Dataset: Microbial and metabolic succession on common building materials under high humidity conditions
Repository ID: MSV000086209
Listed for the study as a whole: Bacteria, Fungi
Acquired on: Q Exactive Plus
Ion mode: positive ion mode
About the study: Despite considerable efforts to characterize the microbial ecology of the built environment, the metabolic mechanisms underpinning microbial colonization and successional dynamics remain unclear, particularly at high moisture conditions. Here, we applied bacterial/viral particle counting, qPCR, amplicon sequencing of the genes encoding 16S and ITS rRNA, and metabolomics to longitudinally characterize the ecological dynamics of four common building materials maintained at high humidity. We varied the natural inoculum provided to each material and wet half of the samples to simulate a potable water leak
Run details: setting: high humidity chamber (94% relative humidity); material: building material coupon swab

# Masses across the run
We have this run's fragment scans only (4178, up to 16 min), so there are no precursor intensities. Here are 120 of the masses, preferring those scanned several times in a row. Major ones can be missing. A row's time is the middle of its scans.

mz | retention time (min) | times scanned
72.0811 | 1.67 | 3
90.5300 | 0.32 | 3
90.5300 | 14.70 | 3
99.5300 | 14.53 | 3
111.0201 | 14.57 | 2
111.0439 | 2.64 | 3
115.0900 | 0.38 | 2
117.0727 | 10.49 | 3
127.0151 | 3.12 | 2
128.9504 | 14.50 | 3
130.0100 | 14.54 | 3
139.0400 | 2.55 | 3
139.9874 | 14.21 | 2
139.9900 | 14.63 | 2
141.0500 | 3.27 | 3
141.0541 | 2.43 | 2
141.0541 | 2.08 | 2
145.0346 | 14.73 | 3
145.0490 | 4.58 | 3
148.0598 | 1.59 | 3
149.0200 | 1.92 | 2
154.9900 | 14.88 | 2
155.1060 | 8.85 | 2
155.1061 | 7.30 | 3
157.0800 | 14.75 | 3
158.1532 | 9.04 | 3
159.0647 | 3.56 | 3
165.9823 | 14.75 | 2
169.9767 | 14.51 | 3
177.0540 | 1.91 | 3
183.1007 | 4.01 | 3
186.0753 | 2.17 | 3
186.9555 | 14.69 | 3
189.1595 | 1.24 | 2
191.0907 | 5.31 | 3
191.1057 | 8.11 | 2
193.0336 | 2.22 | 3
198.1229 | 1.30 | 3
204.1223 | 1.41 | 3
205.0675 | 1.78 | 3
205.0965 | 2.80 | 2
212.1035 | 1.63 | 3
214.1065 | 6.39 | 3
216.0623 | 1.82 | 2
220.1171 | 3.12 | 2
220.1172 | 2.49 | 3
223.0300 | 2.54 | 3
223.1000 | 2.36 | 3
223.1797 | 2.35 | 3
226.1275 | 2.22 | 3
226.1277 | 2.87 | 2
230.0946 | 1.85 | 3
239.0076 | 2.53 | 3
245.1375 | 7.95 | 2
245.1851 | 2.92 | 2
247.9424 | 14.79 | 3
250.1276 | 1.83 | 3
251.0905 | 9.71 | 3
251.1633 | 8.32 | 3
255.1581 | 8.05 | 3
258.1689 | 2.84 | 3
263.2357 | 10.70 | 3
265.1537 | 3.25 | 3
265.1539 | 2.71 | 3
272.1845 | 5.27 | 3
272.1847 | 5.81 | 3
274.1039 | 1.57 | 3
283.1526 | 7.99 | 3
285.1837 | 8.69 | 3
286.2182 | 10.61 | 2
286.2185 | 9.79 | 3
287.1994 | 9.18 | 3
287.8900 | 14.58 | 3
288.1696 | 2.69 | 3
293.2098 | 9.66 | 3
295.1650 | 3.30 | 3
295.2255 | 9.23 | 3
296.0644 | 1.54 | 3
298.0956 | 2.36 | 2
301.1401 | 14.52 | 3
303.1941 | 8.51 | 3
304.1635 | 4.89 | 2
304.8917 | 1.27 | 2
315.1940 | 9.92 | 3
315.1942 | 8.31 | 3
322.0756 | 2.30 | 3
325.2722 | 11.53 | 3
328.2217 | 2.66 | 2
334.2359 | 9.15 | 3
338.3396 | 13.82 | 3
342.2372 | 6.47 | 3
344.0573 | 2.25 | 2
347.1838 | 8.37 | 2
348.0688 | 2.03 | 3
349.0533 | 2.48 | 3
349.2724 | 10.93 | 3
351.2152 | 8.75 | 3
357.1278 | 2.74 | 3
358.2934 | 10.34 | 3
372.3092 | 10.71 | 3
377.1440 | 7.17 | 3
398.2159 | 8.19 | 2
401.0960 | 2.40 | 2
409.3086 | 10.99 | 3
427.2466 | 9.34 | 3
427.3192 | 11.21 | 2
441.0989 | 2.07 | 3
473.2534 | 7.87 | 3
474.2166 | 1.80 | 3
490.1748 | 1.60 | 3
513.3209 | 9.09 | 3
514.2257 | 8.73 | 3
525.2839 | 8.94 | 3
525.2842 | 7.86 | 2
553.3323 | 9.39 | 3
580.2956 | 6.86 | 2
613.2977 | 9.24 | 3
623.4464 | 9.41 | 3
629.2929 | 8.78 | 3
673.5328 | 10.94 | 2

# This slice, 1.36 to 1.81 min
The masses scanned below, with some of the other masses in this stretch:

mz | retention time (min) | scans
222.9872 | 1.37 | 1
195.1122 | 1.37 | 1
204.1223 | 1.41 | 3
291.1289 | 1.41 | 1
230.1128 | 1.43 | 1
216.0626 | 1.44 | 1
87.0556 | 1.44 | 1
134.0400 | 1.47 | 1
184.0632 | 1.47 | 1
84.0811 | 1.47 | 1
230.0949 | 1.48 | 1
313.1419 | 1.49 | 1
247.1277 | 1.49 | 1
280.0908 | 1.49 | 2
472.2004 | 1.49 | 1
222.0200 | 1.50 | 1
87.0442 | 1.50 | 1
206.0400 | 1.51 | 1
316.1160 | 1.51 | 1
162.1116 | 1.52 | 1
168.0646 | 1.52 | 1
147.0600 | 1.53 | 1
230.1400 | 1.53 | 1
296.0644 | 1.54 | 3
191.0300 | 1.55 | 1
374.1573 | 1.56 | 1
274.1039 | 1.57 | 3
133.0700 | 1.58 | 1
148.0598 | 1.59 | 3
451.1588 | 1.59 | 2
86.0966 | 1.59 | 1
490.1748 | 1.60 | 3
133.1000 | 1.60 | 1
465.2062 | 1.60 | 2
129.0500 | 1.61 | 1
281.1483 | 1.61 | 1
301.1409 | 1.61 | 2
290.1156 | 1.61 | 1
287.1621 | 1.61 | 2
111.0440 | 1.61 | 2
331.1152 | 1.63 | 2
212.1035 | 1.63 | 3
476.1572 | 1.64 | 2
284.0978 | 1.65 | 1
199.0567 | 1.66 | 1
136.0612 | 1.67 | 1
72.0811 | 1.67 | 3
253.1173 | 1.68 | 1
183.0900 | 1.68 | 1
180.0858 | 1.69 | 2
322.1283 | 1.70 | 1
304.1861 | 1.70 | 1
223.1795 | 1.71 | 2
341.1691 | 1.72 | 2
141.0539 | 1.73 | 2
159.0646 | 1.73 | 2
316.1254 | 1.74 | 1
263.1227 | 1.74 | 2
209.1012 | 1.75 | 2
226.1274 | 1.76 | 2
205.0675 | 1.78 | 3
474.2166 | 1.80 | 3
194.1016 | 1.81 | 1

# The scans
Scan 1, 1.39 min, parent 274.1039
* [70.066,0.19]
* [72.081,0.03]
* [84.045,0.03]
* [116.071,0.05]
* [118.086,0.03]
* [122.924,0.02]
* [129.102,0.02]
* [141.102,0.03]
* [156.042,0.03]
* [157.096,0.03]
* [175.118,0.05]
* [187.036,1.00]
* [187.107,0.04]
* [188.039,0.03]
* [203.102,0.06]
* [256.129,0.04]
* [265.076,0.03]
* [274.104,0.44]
Best ion formula, uncertain: C13H17NNaO4+. Estimated probability 0.51.
Peak formulas, by exact mass:
- 70.066 C4H8N+
- 116.071 C5H10NO2+
- 187.036 C9H8NaO3+
- 274.104 C13H17NNaO4+ precursor

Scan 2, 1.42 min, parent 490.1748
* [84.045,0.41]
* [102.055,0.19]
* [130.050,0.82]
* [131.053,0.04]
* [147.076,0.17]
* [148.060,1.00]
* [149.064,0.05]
Reads as magnesium adduct ion (MgC17H30N4O11+). Estimated probability 0.56.

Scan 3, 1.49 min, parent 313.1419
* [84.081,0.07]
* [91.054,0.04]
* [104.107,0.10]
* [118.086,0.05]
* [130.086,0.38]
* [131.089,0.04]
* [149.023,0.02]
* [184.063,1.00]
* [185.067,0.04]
Composition C19H21O4+; not identified further. This scan alone may not settle the call. Some main peaks are unassigned, so the spectrum may be mixed.

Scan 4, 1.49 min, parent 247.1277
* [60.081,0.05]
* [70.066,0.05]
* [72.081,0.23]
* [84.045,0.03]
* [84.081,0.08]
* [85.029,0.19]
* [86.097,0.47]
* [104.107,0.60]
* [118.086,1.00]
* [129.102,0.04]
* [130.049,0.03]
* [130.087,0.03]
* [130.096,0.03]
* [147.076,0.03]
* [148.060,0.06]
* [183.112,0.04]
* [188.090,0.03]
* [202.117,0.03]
C10H19N2O5+; most likely C10H18N2O5 as [M+H]+. No structure assigned. Estimated probability 0.99. Class: Carboxylic acids and derivatives.
Peak formulas, by exact mass:
- 60.081 C3H10N+
- 70.066 C4H8N+
- 72.081 C4H10N+
- 84.081 C5H10N+
- 85.029 C4H5O2+
- 86.097 C5H12N+
- 104.107 C5H14NO+
- 118.086 C5H12NO2+
- 129.102 C6H13N2O+
- 148.060 C5H10NO4+
- 183.112 C9H15N2O2+

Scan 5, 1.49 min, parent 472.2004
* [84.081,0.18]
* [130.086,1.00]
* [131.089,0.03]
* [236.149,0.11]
Best ion formula, uncertain: C18H34NO13+. This scan alone may not settle the call. Estimated probability 0.84.
Peak formulas, by exact mass:
- 84.081 C5H10N+
- 130.086 C6H12NO2+
- 236.149 C10H22NO5+

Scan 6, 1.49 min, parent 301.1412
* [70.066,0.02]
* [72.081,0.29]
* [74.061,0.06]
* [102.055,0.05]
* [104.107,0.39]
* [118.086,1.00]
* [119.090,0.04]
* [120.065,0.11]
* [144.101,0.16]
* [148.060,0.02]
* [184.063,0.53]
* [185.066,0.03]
Best ion formula, uncertain: C16H22NaO4+. This scan alone may not settle the call. Some main peaks are unassigned, so the spectrum may be mixed.

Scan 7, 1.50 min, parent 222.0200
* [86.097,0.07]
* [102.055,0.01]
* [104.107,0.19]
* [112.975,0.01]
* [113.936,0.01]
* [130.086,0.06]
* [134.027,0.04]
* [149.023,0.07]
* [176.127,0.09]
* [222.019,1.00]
Best ion formula, uncertain: C5H13KNO4S+. Another ion of the same compound would help confirm this.

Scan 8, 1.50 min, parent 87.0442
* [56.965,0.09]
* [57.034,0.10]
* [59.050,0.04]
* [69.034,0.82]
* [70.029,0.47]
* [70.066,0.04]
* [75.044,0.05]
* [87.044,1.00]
C4H7O2+; most likely C4H6O2 as [M+H]+. No structure assigned. Estimated probability 0.73.
Peak formulas, by exact mass:
- 57.034 C3H5O+
- 59.050 C3H7O+
- 69.034 C4H5O+
- 87.044 C4H7O2+ precursor
Ranked candidates for C4H6O2 [M+H]+:
- 5% 3-hydroxybut-3-enal, C=C(O)CC=O
- 4% CC(O)=CC=O
- 3% Crotonic acid, CC=CC(=O)O
- 88% something else

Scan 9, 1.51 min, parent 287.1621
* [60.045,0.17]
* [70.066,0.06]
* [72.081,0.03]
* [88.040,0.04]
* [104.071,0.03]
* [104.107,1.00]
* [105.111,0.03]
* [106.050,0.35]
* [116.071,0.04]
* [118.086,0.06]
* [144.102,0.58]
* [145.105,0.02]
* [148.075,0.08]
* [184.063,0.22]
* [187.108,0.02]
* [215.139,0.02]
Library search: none. No confident formula. Low-mass fragments fit 106.050 C3H8NO3+, 104.107 C5H14NO+, 70.066 C4H8N+, 60.045 C2H6NO+.

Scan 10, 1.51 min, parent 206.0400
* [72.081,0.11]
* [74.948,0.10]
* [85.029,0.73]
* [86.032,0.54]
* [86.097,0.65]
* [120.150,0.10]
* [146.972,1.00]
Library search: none. No confident formula.

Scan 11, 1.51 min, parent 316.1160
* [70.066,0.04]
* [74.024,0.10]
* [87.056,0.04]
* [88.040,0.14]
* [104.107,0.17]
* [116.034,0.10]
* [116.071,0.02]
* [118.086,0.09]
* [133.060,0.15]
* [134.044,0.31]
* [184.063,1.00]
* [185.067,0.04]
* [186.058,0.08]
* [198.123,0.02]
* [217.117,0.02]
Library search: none. No confident formula. Low-mass fragments fit 118.086 C5H12NO2+, 116.034 C4H6NO3+, 104.107 C5H14NO+, 88.040 C3H6NO2+, 74.024 C2H4NO2+.

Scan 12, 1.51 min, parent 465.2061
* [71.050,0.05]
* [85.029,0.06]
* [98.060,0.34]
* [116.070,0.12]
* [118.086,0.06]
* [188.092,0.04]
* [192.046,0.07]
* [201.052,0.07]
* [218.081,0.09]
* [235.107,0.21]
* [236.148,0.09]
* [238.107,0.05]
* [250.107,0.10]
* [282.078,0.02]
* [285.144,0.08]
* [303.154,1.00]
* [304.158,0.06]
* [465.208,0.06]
Tentatively COC1=C(NC(CCC(N)=O)COC2OC(CO)C(O)C(O)C2O)CC(O)(CO)CC1=O or a related isomer (C19H32N2O11, [M+H]+). Estimated probability 0.51.
Peak formulas, by exact mass:
- 71.050 C4H7O+
- 85.029 C4H5O2+
- 98.060 C5H8NO+
- 116.070 C5H10NO2+
- 118.086 C5H12NO2+
- 188.092 C8H14NO4+
- 218.081 C12H12NO3+
- 235.107 C12H15N2O3+
- 236.148 C10H22NO5+
- 238.107 C12H16NO4+
- 250.107 C13H16NO4+
- 285.144 C13H21N2O5+
- 303.154 C13H23N2O6+
- 465.208 C19H33N2O11+ precursor
Ranked candidates for C19H32N2O11 [M+H]+:
- 26% COC1=C(NC(CCC(N)=O)COC2OC(CO)C(O)C(O)C2O)CC(O)(CO)CC1=O
- 13% COC1=C(NC(CCC(N)=O)COC2C(CO)OC(O)C(O)C2O)CC(O)(CO)CC1=O
- 61% something else

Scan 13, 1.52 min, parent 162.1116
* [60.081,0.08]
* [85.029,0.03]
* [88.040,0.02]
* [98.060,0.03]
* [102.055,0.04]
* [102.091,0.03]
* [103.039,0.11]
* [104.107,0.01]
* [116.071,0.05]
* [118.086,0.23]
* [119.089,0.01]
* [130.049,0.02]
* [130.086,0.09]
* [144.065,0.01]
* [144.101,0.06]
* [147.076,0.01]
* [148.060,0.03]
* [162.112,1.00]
Composition C7H16NO3+; not identified further. Estimated probability 1.00.
Peak formulas, by exact mass:
- 60.081 C3H10N+
- 85.029 C4H5O2+
- 88.040 C3H6NO2+
- 98.060 C5H8NO+
- 102.055 C4H8NO2+
- 102.091 C5H12NO+
- 103.039 C4H7O3+
- 104.107 C5H14NO+
- 116.071 C5H10NO2+
- 118.086 C5H12NO2+
- 130.086 C6H12NO2+
- 144.101 C7H14NO2+
- 162.112 C7H16NO3+ precursor

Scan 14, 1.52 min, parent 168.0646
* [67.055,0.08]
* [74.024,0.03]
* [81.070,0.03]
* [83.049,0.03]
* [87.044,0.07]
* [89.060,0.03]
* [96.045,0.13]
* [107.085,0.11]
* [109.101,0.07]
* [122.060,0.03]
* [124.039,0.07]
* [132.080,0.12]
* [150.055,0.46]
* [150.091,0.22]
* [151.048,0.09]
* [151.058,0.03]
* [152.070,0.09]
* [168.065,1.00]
C8H10NO3+; most likely C8H9NO3 as [M+H]+. No structure assigned. Estimated probability 0.77.
Peak formulas, by exact mass:
- 67.055 C5H7+
- 74.024 C2H4NO2+
- 81.070 C6H9+
- 83.049 C5H7O+
- 87.044 C4H7O2+
- 96.045 C5H6NO+
- 122.060 C7H8NO+
- 124.039 C6H6NO2+
- 150.055 C8H8NO2+
- 168.065 C8H10NO3+ precursor

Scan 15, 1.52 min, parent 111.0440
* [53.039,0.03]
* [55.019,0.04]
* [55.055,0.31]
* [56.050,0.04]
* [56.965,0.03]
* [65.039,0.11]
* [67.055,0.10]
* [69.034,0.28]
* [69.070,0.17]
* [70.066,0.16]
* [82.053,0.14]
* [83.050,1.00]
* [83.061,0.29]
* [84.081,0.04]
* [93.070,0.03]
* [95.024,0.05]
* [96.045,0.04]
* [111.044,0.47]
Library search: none. No confident formula. Losses from the precursor: CO to 83.050, C2H2O to 69.034, CH2O2 to 65.039. Low-mass fragments fit 83.050 C5H7O+, 69.034 C4H5O+, 67.055 C5H7+, 65.039 C5H5+.

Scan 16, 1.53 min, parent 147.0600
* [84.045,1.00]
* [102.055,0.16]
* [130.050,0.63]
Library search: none. No confident formula. Low-mass fragments fit 84.045 C4H6NO+.

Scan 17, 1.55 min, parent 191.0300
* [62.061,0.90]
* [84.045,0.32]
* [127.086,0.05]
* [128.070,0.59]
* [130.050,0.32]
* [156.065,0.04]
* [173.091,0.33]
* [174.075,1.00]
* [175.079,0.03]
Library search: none. No confident formula.

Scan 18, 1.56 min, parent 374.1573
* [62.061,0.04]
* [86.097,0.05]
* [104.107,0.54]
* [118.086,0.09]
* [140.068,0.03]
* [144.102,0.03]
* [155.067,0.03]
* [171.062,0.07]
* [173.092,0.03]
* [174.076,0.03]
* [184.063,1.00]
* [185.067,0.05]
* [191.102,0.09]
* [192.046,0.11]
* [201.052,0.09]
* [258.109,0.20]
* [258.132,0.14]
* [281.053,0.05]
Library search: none. No confident formula. Low-mass fragments fit 118.086 C5H12NO2+, 104.107 C5H14NO+.

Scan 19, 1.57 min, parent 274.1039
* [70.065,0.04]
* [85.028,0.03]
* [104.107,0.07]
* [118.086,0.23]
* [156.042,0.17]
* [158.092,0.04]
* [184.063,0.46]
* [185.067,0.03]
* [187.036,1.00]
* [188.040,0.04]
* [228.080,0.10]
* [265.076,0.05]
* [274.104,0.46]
Best ion formula, uncertain: C13H17NNaO4+. This scan alone may not settle the call. Estimated probability 0.75.
Peak formulas, by exact mass:
- 104.107 C5H14NO+
- 118.086 C5H12NO2+
- 156.042 C8H7NNaO+
- 187.036 C9H8NaO3+
- 274.104 C13H17NNaO4+ precursor
Ranked candidates for C13H17NO4 [M+Na]+:
- 14% 2-hydroxy-3-methoxy-5-(morpholin-4-ylmethyl)benzaldehyde, COc1cc(CN2CCOCC2)cc(C=O)c1O
- 3% methyl 2-hydroxy-5-(morpholin-4-ylmethyl)benzoate, COC(=O)c1cc(CN2CCOCC2)ccc1O
- 83% something else

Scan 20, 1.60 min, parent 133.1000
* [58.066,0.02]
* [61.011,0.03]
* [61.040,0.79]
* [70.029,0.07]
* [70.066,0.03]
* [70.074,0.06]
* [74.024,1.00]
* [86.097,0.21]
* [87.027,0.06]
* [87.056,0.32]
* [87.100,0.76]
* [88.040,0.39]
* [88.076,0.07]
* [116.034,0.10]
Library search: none. No confident formula.

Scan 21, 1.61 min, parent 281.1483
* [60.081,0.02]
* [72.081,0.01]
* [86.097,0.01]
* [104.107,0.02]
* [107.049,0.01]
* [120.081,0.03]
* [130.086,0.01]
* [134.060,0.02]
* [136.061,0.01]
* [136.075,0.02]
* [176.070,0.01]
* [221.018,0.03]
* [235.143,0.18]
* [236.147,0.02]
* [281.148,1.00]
Composition C14H21N2O4+; not identified further. Estimated probability 1.00.
Peak formulas, by exact mass:
- 60.081 C3H10N+
- 72.081 C4H10N+
- 86.097 C5H12N+
- 104.107 C5H14NO+
- 107.049 C7H7O+
- 120.081 C8H10N+
- 134.060 C8H8NO+
- 136.075 C8H10NO+
- 176.070 C10H10NO2+
- 235.143 C13H19N2O2+
- 281.148 C14H21N2O4+ precursor

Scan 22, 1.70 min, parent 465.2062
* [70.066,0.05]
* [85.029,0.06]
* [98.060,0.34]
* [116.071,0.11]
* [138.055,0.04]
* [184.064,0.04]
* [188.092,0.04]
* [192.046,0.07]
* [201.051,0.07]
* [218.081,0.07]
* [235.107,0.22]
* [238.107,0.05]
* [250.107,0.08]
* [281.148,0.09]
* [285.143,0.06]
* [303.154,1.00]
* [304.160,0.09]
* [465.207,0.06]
Tentatively COC1=C(NC(CCC(N)=O)COC2OC(CO)C(O)C(O)C2O)CC(O)(CO)CC1=O or a related isomer (C19H32N2O11, [M+H]+). Estimated probability 0.51.
Peak formulas, by exact mass:
- 70.066 C4H8N+
- 85.029 C4H5O2+
- 98.060 C5H8NO+
- 116.071 C5H10NO2+
- 138.055 C7H8NO2+
- 188.092 C8H14NO4+
- 201.051 C7H9N2O5+
- 218.081 C12H12NO3+
- 235.107 C12H15N2O3+
- 238.107 C12H16NO4+
- 250.107 C13H16NO4+
- 281.148 C14H21N2O4+
- 303.154 C13H23N2O6+
- 465.207 C19H33N2O11+ precursor
Ranked candidates for C19H32N2O11 [M+H]+:
- 26% COC1=C(NC(CCC(N)=O)COC2OC(CO)C(O)C(O)C2O)CC(O)(CO)CC1=O
- 13% COC1=C(NC(CCC(N)=O)COC2C(CO)OC(O)C(O)C2O)CC(O)(CO)CC1=O
- 61% something else

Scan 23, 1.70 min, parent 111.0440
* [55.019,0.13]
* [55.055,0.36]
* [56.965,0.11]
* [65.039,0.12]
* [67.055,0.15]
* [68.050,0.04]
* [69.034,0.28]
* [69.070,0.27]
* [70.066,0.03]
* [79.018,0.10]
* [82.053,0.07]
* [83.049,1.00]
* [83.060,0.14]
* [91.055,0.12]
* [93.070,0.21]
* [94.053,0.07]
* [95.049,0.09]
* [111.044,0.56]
Composition C6H7O2+; not identified further. Estimated probability 1.00.
Peak formulas, by exact mass:
- 55.019 C3H3O+
- 55.055 C4H7+
- 65.039 C5H5+
- 67.055 C5H7+
- 69.034 C4H5O+
- 79.018 C5H3O+
- 83.049 C5H7O+
- 111.044 C6H7O2+ precursor

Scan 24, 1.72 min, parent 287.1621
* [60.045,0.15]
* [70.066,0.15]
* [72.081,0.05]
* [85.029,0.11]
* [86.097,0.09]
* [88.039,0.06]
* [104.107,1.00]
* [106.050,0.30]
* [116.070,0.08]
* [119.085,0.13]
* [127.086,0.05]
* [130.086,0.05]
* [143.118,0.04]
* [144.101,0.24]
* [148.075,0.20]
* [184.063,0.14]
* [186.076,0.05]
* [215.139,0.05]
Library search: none. No confident formula. Low-mass fragments fit 127.086 C6H11N2O+, 119.085 C9H11+, 104.107 C5H14NO+, 88.039 C3H6NO2+, 86.097 C5H12N+, 85.029 C4H5O2+, 70.066 C4H8N+, 60.045 C2H6NO+.

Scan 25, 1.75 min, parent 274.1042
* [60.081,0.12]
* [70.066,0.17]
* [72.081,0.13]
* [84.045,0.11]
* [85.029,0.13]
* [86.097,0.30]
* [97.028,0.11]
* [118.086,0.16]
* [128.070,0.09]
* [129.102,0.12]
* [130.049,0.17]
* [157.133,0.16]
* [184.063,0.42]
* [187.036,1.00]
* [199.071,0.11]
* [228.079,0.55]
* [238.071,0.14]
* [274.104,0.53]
Best ion formula, uncertain: C13H17NNaO4+. This scan alone may not settle the call. Estimated probability 0.66.
Peak formulas, by exact mass:
- 60.081 C3H10N+
- 70.066 C4H8N+
- 72.081 C4H10N+
- 84.045 C4H6NO+
- 85.029 C4H5O2+
- 86.097 C5H12N+
- 97.028 C5H5O2+
- 118.086 C5H12NO2+
- 128.070 C6H10NO2+
- 130.049 C5H8NO3+
- 187.036 C9H8NaO3+
- 274.104 C13H17NNaO4+ precursor
Ranked candidates for C13H17NO4 [M+Na]+:
- 12% 2-hydroxy-3-methoxy-5-(morpholin-4-ylmethyl)benzaldehyde, COc1cc(CN2CCOCC2)cc(C=O)c1O
- 88% something else

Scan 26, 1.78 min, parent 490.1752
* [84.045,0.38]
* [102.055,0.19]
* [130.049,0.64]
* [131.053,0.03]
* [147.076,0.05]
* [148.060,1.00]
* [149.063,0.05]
Reads as magnesium adduct ion (MgC17H30N4O11+). Estimated probability 0.56.

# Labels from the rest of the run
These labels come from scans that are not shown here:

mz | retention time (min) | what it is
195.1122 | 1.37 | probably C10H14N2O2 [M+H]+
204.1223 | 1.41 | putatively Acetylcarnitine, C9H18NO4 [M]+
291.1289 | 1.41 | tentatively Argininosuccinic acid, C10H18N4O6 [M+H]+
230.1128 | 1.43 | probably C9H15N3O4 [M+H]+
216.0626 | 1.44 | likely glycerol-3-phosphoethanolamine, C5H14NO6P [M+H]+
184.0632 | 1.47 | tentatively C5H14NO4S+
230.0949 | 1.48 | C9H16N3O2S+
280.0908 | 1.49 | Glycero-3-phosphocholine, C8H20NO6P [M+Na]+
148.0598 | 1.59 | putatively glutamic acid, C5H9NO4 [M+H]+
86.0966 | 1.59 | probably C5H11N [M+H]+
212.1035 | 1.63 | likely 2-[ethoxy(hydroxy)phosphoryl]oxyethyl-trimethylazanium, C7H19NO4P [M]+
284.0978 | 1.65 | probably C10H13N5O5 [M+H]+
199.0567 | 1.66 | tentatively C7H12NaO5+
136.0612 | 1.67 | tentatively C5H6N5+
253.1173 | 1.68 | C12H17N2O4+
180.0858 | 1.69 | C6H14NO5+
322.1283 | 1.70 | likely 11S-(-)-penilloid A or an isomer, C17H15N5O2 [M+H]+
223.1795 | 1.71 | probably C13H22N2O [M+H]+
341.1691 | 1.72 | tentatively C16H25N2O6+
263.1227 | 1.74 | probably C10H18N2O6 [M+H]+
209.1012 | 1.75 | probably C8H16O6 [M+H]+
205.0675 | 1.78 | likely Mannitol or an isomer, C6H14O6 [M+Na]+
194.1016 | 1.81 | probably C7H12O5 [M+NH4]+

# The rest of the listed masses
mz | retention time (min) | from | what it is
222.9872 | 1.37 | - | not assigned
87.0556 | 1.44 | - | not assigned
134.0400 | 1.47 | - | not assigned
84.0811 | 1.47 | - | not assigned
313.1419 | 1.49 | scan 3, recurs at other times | probably C19H21O4+ (the spectrum may be mixed) (perhaps background, or a peak's tail)
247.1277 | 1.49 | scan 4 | probably C10H18N2O5 [M+H]+
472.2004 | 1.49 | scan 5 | tentatively C18H34NO13+
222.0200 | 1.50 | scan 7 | tentatively C5H13KNO4S+
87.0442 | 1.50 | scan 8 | probably C4H6O2 [M+H]+
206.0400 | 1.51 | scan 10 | not assigned
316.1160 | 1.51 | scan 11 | not assigned
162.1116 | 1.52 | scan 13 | C7H16NO3+
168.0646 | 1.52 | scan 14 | probably C8H9NO3 [M+H]+
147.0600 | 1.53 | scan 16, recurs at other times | not assigned (perhaps background, or a peak's tail)
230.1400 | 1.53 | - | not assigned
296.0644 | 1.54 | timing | probably [M+K]+ of the molecule that gives 280.0908 (Glycero-3-phosphocholine)
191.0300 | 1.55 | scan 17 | not assigned
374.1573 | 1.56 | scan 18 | not assigned
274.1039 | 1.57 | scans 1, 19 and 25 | tentatively C13H17NNaO4+
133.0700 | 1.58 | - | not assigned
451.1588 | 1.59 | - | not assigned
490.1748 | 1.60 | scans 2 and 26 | probably a magnesium adduct ion
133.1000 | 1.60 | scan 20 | not assigned
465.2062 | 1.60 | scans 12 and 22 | tentatively COC1=C(NC(CCC(N)=O)COC2OC(CO)C(O)C(O)C2O)CC(O)(CO)CC1=O or an isomer, C19H32N2O11 [M+H]+
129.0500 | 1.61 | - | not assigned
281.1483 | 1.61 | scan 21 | C14H21N2O4+
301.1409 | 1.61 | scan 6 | tentatively C16H22NaO4+ (the spectrum may be mixed)
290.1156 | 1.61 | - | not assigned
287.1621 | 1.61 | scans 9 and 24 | not assigned
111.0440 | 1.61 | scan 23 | C6H7O2+
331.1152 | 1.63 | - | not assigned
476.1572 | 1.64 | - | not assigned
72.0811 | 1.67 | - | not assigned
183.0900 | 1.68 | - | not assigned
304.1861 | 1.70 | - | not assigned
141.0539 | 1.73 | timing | probably [M+H-2H2O]+ of the molecule that gives 194.1016 (C7H12O5)
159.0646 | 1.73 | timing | probably [M+H-H2O]+ of the molecule that gives 194.1016 (C7H12O5)
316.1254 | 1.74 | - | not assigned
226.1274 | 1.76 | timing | probably [M+NH4]+ of the molecule that gives 209.1012 (C8H16O6)
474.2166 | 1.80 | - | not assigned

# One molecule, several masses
- At 1.49 min, 2 masses probably come from one molecule, Glycero-3-phosphocholine (C8H20NO6P): 280.0908 [M+Na]+ and 296.0644 [M+K]+.
- At 1.75 min, 2 masses probably come from one molecule, C8H16O6: 209.1012 [M+H]+ and 226.1274 [M+NH4]+.
- At 1.81 min, 3 masses probably come from one molecule, C7H12O5: 194.1016 [M+NH4]+, 159.0646 [M+H-H2O]+ and 141.0539 [M+H-2H2O]+.